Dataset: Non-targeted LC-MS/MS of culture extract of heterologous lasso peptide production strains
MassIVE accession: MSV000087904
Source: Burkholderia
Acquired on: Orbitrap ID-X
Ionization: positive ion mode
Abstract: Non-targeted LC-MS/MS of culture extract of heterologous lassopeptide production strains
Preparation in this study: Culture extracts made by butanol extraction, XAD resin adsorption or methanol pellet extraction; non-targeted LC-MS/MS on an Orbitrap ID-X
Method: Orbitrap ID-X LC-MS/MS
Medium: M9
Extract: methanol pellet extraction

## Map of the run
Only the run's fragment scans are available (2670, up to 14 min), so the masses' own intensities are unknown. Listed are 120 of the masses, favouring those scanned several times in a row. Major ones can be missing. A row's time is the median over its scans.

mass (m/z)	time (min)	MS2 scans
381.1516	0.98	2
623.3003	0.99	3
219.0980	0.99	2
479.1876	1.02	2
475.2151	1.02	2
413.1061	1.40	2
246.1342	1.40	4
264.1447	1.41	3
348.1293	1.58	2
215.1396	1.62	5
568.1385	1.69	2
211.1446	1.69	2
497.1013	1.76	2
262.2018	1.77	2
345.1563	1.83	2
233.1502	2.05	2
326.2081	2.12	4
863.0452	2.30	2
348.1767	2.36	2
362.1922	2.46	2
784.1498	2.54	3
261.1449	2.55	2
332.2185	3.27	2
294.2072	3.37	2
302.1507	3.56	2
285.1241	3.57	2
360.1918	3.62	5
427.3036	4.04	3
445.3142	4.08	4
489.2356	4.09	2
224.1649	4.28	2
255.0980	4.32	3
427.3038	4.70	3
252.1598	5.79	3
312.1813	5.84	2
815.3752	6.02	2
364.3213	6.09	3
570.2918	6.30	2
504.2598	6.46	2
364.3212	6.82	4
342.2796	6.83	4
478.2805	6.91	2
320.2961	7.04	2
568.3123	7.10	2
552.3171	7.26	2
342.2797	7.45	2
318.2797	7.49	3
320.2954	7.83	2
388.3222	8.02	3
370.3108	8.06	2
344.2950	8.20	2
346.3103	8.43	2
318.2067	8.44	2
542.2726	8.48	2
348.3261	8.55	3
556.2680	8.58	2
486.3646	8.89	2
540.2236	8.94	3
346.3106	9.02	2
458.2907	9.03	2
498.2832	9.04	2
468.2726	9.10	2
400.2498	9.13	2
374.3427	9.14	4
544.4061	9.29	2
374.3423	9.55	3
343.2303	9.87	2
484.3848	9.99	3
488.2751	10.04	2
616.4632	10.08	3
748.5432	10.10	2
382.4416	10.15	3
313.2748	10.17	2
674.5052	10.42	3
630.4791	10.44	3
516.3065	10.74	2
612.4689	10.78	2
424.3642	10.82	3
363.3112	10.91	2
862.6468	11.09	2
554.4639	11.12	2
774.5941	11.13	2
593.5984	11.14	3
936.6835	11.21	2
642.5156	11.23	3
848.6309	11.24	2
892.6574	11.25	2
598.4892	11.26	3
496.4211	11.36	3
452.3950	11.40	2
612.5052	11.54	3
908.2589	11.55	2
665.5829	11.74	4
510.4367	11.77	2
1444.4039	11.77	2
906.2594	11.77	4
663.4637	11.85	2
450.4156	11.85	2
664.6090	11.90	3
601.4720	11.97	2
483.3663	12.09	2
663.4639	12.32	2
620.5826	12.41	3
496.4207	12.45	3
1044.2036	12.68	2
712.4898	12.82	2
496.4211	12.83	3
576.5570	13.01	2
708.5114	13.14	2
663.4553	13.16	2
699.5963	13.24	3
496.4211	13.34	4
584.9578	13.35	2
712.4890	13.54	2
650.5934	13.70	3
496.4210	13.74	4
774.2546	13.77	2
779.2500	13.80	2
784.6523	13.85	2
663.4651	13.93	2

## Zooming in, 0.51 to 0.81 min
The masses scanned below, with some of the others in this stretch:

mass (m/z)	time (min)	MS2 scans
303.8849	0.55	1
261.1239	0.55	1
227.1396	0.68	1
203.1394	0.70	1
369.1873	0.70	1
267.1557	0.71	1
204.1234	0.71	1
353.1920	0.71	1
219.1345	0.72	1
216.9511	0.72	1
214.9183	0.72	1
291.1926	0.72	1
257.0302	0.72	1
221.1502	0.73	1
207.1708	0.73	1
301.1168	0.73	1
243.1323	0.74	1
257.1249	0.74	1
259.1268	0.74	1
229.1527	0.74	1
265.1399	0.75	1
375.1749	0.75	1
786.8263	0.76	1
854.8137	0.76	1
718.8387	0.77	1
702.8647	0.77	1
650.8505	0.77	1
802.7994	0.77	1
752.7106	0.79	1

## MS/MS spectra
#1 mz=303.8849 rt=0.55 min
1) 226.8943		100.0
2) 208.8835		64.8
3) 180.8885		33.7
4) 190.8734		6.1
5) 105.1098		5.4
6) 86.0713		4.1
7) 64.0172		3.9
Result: Reads as inorganic or metal-containing ion. Estimated probability 0.80.

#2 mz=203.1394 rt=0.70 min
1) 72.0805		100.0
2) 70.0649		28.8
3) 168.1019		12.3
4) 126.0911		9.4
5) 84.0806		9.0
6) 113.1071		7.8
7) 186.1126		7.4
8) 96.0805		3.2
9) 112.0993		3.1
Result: The ion is C9H19N2O3+. Estimated probability 0.98.
Peaks:
- 186.1126 C9H16NO3+
- 168.1019 C9H14NO2+
- 126.0911 C7H12NO+
- 113.1071 C6H13N2+
- 84.0806 C5H10N+
- 72.0805 C4H10N+
- 70.0649 C4H8N+

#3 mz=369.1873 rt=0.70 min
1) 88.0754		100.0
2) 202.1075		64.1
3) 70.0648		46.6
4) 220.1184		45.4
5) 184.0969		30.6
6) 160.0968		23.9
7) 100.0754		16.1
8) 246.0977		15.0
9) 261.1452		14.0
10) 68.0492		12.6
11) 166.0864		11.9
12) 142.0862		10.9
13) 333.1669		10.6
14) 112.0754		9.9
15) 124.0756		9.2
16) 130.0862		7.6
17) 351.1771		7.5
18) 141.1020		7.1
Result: Ion C14H29N2O9+, likely [M+H]+ of C14H28N2O9; structure open. Estimated probability 0.77.
Peaks:
- 351.1771 C14H27N2O8+
- 333.1669 C14H25N2O7+
- 261.1452 C11H21N2O5+
- 220.1184 C9H18NO5+
- 202.1075 C9H16NO4+
- 184.0969 C9H14NO3+
- 166.0864 C9H12NO2+
- 160.0968 C7H14NO3+
- 142.0862 C7H12NO2+
- 141.1020 C7H13N2O+
- 130.0862 C6H12NO2+
- 124.0756 C7H10NO+
- 112.0754 C6H10NO+
- 100.0754 C5H10NO+
- 88.0754 C4H10NO+
- 70.0648 C4H8N+
- 68.0492 C4H6N+

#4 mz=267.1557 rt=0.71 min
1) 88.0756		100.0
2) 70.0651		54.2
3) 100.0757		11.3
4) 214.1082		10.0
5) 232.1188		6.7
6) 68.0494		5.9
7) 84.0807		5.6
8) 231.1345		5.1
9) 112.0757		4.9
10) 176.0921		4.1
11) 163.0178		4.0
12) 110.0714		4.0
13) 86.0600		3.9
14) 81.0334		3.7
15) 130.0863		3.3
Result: Ion C10H23N2O6+, likely [M+H]+ of C10H22N2O6; structure open. Estimated probability 0.99.
Peaks:
- 232.1188 C10H18NO5+
- 231.1345 C10H19N2O4+
- 214.1082 C10H16NO4+
- 176.0921 C7H14NO4+
- 112.0757 C6H10NO+
- 100.0757 C5H10NO+
- 88.0756 C4H10NO+
- 84.0807 C5H10N+
- 70.0651 C4H8N+
- 68.0494 C4H6N+

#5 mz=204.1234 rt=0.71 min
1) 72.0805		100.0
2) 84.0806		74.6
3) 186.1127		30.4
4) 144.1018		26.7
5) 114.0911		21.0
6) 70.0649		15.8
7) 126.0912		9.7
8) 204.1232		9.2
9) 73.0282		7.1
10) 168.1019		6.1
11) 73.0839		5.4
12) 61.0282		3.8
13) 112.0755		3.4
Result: The ion is C9H18NO4+. Estimated probability 1.00.
Peaks:
- 204.1232 C9H18NO4+ precursor
- 186.1127 C9H16NO3+
- 168.1019 C9H14NO2+
- 144.1018 C7H14NO2+
- 126.0912 C7H12NO+
- 114.0911 C6H12NO+
- 84.0806 C5H10N+
- 73.0282 C3H5O2+
- 72.0805 C4H10N+
- 70.0649 C4H8N+

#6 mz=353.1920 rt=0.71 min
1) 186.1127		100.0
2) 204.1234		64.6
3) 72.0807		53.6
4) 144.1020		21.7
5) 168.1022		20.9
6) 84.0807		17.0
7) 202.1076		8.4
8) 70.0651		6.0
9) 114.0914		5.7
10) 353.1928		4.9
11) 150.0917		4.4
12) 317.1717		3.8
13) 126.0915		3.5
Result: The ion is C14H29N2O8+. Estimated probability 0.97.
Peaks:
- 353.1928 C14H29N2O8+ precursor
- 204.1234 C9H18NO4+
- 202.1076 C9H16NO4+
- 186.1127 C9H16NO3+
- 168.1022 C9H14NO2+
- 150.0917 C9H12NO+
- 144.1020 C7H14NO2+
- 114.0914 C6H12NO+
- 84.0807 C5H10N+
- 72.0807 C4H10N+
- 70.0651 C4H8N+

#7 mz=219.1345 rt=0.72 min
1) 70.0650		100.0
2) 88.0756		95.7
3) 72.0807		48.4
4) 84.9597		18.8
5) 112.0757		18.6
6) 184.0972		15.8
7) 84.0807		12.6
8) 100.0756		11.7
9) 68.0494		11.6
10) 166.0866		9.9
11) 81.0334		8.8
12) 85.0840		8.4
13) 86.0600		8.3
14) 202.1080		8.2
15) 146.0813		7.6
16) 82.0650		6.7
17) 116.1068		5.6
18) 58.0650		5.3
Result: The ion is C9H19N2O4+. Estimated probability 0.99.
Peaks:
- 202.1080 C9H16NO4+
- 184.0972 C9H14NO3+
- 166.0866 C9H12NO2+
- 146.0813 C6H12NO3+
- 116.1068 C6H14NO+
- 112.0757 C6H10NO+
- 100.0756 C5H10NO+
- 88.0756 C4H10NO+
- 86.0600 C4H8NO+
- 84.0807 C5H10N+
- 82.0650 C5H8N+
- 81.0334 C5H5O+
- 72.0807 C4H10N+
- 70.0650 C4H8N+
- 68.0494 C4H6N+
- 58.0650 C3H8N+

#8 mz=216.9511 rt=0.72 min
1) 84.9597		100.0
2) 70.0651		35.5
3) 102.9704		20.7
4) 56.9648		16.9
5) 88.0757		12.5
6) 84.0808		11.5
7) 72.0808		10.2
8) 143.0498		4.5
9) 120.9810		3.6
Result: Reads as inorganic or metal-containing ion. A better scan would help confirm this. Estimated probability 0.78.

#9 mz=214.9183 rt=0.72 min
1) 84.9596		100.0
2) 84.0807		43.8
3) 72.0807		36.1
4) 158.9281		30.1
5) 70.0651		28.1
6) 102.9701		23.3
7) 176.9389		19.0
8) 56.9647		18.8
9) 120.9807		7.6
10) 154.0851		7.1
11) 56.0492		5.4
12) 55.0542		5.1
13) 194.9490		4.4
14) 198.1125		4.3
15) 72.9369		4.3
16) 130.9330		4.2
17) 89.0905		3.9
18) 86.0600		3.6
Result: Reads as inorganic or metal-containing ion. Estimated probability 0.80.

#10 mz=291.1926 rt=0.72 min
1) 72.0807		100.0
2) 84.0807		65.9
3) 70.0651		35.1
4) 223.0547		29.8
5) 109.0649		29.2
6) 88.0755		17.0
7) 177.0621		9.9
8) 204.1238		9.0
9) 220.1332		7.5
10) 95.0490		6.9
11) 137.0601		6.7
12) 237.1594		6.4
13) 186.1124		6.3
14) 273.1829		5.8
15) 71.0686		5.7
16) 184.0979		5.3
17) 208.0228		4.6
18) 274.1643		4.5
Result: Formula candidates: C13H27N2O5+, score 0.84. If right, neutral C13H26N2O5, [M+H]+. Under C13H27N2O5+: fragment formulas: 274.1643 C13H24NO5+, 237.1594 C13H21N2O2+, 220.1332 C13H18NO2+, 204.1238 C9H18NO4+, 186.1124 C9H16NO3+, 137.0601 C8H9O2+, 109.0649 C7H9O+, 95.0490 C6H7O+, 88.0755 C4H10NO+, 84.0807 C5H10N+, 72.0807 C4H10N+, 70.0651 C4H8N+. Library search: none.

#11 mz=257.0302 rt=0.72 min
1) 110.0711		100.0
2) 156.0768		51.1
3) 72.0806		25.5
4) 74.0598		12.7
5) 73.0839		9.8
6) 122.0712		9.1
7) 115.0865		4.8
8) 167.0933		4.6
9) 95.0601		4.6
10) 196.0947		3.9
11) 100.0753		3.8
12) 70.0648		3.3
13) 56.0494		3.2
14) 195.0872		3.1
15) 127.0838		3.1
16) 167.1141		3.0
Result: No formula scored well. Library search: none.

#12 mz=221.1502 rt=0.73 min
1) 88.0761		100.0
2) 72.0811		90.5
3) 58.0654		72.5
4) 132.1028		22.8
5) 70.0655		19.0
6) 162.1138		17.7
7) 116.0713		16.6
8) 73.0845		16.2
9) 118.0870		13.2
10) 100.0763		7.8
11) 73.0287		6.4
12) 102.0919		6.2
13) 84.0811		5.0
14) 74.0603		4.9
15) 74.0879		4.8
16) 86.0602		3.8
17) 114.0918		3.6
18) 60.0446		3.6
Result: Ion formula probably C9H21N2O4+. Estimated probability 0.82.
Peaks:
- 132.1028 C6H14NO2+
- 118.0870 C5H12NO2+
- 116.0713 C5H10NO2+
- 102.0919 C5H12NO+
- 100.0763 C5H10NO+
- 88.0761 C4H10NO+
- 84.0811 C5H10N+
- 74.0603 C3H8NO+
- 73.0287 C3H5O2+
- 72.0811 C4H10N+
- 70.0655 C4H8N+
- 58.0654 C3H8N+

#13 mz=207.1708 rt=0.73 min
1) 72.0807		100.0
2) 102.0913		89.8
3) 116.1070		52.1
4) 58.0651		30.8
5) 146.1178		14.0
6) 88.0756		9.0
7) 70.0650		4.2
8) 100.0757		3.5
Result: The ion is C9H23N2O3+. Estimated probability 0.93.
Peaks:
- 146.1178 C7H16NO2+
- 116.1070 C6H14NO+
- 102.0913 C5H12NO+
- 88.0756 C4H10NO+
- 72.0807 C4H10N+
- 70.0650 C4H8N+
- 58.0651 C3H8N+

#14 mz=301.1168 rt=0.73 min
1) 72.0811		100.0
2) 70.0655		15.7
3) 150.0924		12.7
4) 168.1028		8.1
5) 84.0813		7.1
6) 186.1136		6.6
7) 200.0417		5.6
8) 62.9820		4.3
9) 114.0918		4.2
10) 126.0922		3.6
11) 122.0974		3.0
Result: Low-mass fragments fit 84.0813 C5H10N+, 72.0811 C4H10N+, 70.0655 C4H8N+. Possible markers: 70.0655 (proline immonium). No formula scored well. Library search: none.

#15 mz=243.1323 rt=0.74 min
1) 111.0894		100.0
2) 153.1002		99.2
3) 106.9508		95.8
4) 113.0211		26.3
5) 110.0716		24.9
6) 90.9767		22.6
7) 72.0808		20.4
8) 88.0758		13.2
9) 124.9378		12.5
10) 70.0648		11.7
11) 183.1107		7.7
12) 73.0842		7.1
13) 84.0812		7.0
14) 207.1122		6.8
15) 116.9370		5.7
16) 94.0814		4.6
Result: Ion C9H20N2NaO4+, likely [M+Na]+ of C9H20N2O4; structure open. Estimated probability 0.89. Class: Organooxygen compounds. This ion alone may not settle the call.
Peaks:
- 183.1107 C7H16N2NaO2+
- 153.1002 C6H14N2NaO+
- 113.0211 C3H6NaO3+
- 111.0894 C4H12N2Na+
- 88.0758 C4H10NO+
- 84.0812 C5H10N+
- 72.0808 C4H10N+
- 70.0648 C4H8N+

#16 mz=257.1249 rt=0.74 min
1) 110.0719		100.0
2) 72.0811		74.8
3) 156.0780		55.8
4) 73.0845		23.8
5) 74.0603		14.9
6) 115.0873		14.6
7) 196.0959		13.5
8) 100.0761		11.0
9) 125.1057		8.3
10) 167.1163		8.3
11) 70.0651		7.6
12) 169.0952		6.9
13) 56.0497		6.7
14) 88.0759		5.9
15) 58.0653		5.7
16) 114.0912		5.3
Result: Ion formula probably C10H17N4O4+. Estimated probability 0.61. Class: Carboxylic acids and derivatives.
Chance of each structure for C10H16N4O4 [M+H]+:
- Thr-His, CC(O)C(N)C(=O)NC(Cc1cnc[nH]1)C(=O)O 44%
- something else 56%
Peaks:
- 115.0873 C5H11N2O+
- 114.0912 C6H12NO+
- 110.0719 C5H8N3+
- 100.0761 C5H10NO+
- 88.0759 C4H10NO+
- 74.0603 C3H8NO+
- 72.0811 C4H10N+
- 70.0651 C4H8N+
- 58.0653 C3H8N+
- 56.0497 C3H6N+

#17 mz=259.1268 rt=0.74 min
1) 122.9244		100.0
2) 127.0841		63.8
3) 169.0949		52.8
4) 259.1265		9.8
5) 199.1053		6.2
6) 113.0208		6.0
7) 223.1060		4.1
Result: Ion C9H20N2NaO5+, likely [M+Na]+ of C9H20N2O5; structure open. Estimated probability 0.73.
Peaks:
- 259.1265 C9H20N2NaO5+ precursor
- 199.1053 C7H16N2NaO3+
- 169.0949 C6H14N2NaO2+
- 127.0841 C4H12N2NaO+
- 113.0208 C3H6NaO3+

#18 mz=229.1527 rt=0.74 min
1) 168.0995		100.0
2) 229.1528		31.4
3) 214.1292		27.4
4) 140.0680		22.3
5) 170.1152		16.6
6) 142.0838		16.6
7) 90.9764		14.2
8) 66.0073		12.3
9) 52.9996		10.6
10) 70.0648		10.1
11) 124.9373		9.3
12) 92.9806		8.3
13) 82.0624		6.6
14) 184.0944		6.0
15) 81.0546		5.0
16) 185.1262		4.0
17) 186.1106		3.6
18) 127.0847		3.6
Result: The ion is C9H22N2NaO3+. Estimated probability 0.91. Class: Organonitrogen compounds. This ion alone may not settle the call.
Peaks:
- 229.1528 C9H22N2NaO3+ precursor
- 185.1262 C7H18N2NaO2+
- 184.0944 C7H15NNaO3+
- 170.1152 C7H17NNaO2+
- 168.0995 C7H15NNaO2+
- 142.0838 C5H13NNaO2+
- 140.0680 C5H11NNaO2+
- 82.0624 C3H9NNa+
- 70.0648 C4H8N+
- 52.9996 CH2NaO+

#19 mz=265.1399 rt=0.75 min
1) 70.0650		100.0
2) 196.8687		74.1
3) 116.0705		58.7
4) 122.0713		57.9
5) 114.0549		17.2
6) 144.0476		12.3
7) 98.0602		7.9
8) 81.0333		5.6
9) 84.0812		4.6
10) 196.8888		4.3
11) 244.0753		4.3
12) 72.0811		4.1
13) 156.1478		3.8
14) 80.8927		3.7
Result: Ion formula probably C10H21N2O6+. Estimated probability 0.66.
Peaks:
- 116.0705 C5H10NO2+
- 114.0549 C5H8NO2+
- 98.0602 C5H8NO+
- 84.0812 C5H10N+
- 81.0333 C5H5O+
- 72.0811 C4H10N+
- 70.0650 C4H8N+

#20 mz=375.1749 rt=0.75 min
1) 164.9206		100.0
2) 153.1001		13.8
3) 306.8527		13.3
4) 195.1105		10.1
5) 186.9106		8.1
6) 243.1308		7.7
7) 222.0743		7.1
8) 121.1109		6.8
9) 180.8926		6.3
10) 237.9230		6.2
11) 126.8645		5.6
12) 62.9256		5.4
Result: The ion is C14H28N2NaO8+. This ion alone may not settle the call. Much of the strong signal is not assigned to this ion.

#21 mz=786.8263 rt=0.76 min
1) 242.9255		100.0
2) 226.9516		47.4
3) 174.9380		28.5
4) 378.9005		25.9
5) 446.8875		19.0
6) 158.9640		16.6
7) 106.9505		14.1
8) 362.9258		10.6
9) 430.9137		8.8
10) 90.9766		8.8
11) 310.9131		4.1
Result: Likely salt cluster ion: C11H7O18F6Na9K+. Estimated probability 0.91.

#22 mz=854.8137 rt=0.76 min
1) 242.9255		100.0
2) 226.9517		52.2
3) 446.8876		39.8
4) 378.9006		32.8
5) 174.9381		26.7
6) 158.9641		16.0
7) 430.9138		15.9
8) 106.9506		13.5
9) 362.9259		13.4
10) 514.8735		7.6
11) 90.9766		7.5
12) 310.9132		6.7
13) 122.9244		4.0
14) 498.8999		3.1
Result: Likely salt cluster ion: C12H12O24Na12K+. Estimated probability 0.93.

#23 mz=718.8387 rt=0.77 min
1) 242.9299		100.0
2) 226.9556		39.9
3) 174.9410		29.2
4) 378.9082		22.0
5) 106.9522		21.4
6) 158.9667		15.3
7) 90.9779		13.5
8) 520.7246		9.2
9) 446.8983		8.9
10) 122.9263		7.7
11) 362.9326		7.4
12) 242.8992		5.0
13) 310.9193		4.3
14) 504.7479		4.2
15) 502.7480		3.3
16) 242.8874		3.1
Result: Likely salt cluster ion: C10H10O20Na10K+. A better scan would help confirm this. Estimated probability 0.81.

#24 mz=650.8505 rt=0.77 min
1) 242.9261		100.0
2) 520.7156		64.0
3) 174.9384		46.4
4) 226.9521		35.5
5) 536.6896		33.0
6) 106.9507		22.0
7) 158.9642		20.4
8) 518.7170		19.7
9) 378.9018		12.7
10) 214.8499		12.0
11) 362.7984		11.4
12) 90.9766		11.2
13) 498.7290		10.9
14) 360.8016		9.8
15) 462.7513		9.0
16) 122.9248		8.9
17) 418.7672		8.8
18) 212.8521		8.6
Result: Reads as inorganic or metal-containing ion. Estimated probability 0.65.

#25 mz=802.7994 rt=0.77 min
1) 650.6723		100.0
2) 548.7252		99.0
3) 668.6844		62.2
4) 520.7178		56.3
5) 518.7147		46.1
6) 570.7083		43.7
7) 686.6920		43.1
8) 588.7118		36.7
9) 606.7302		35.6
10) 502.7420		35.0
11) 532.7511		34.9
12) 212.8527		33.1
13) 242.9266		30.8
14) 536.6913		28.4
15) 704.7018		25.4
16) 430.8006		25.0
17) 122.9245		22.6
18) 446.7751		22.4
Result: Likely salt cluster ion: C11H7O18F6Na8K2+. A better scan would help confirm this. Estimated probability 0.91.

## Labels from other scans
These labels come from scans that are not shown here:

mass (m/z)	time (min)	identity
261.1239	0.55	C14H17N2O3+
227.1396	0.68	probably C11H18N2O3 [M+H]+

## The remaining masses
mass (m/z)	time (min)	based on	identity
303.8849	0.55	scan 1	probably an inorganic or metal-containing ion
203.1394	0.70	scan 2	C9H19N2O3+
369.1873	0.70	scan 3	probably C14H28N2O9 [M+H]+
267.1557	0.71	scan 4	probably C10H22N2O6 [M+H]+
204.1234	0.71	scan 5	C9H18NO4+
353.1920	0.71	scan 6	C14H29N2O8+
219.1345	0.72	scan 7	C9H19N2O4+
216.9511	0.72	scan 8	probably an inorganic or metal-containing ion
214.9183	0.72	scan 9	probably an inorganic or metal-containing ion
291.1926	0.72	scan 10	no label
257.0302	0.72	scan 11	no label
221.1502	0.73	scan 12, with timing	probably [M+H]+ of the molecule that gives 243.1323 (C9H20N2O4)
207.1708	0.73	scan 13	C9H23N2O3+
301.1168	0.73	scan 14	no label
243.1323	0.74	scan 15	probably C9H20N2O4 [M+Na]+
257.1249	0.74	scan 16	tentatively C10H17N4O4+
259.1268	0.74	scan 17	probably C9H20N2O5 [M+Na]+
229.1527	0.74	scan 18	probably C9H22N2NaO3+
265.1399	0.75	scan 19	tentatively C10H21N2O6+
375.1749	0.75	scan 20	probably C14H28N2NaO8+ (the spectrum may be mixed)
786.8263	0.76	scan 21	probably a salt cluster ion
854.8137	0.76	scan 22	probably a salt cluster ion
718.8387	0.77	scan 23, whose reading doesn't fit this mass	no label
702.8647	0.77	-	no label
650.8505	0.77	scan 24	probably an inorganic or metal-containing ion
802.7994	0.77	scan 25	probably a salt cluster ion
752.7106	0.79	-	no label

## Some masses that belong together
- At 0.74 min, 2 masses probably come from one molecule, C9H20N2O4: 243.1323 [M+Na]+ and 221.1502 [M+H]+.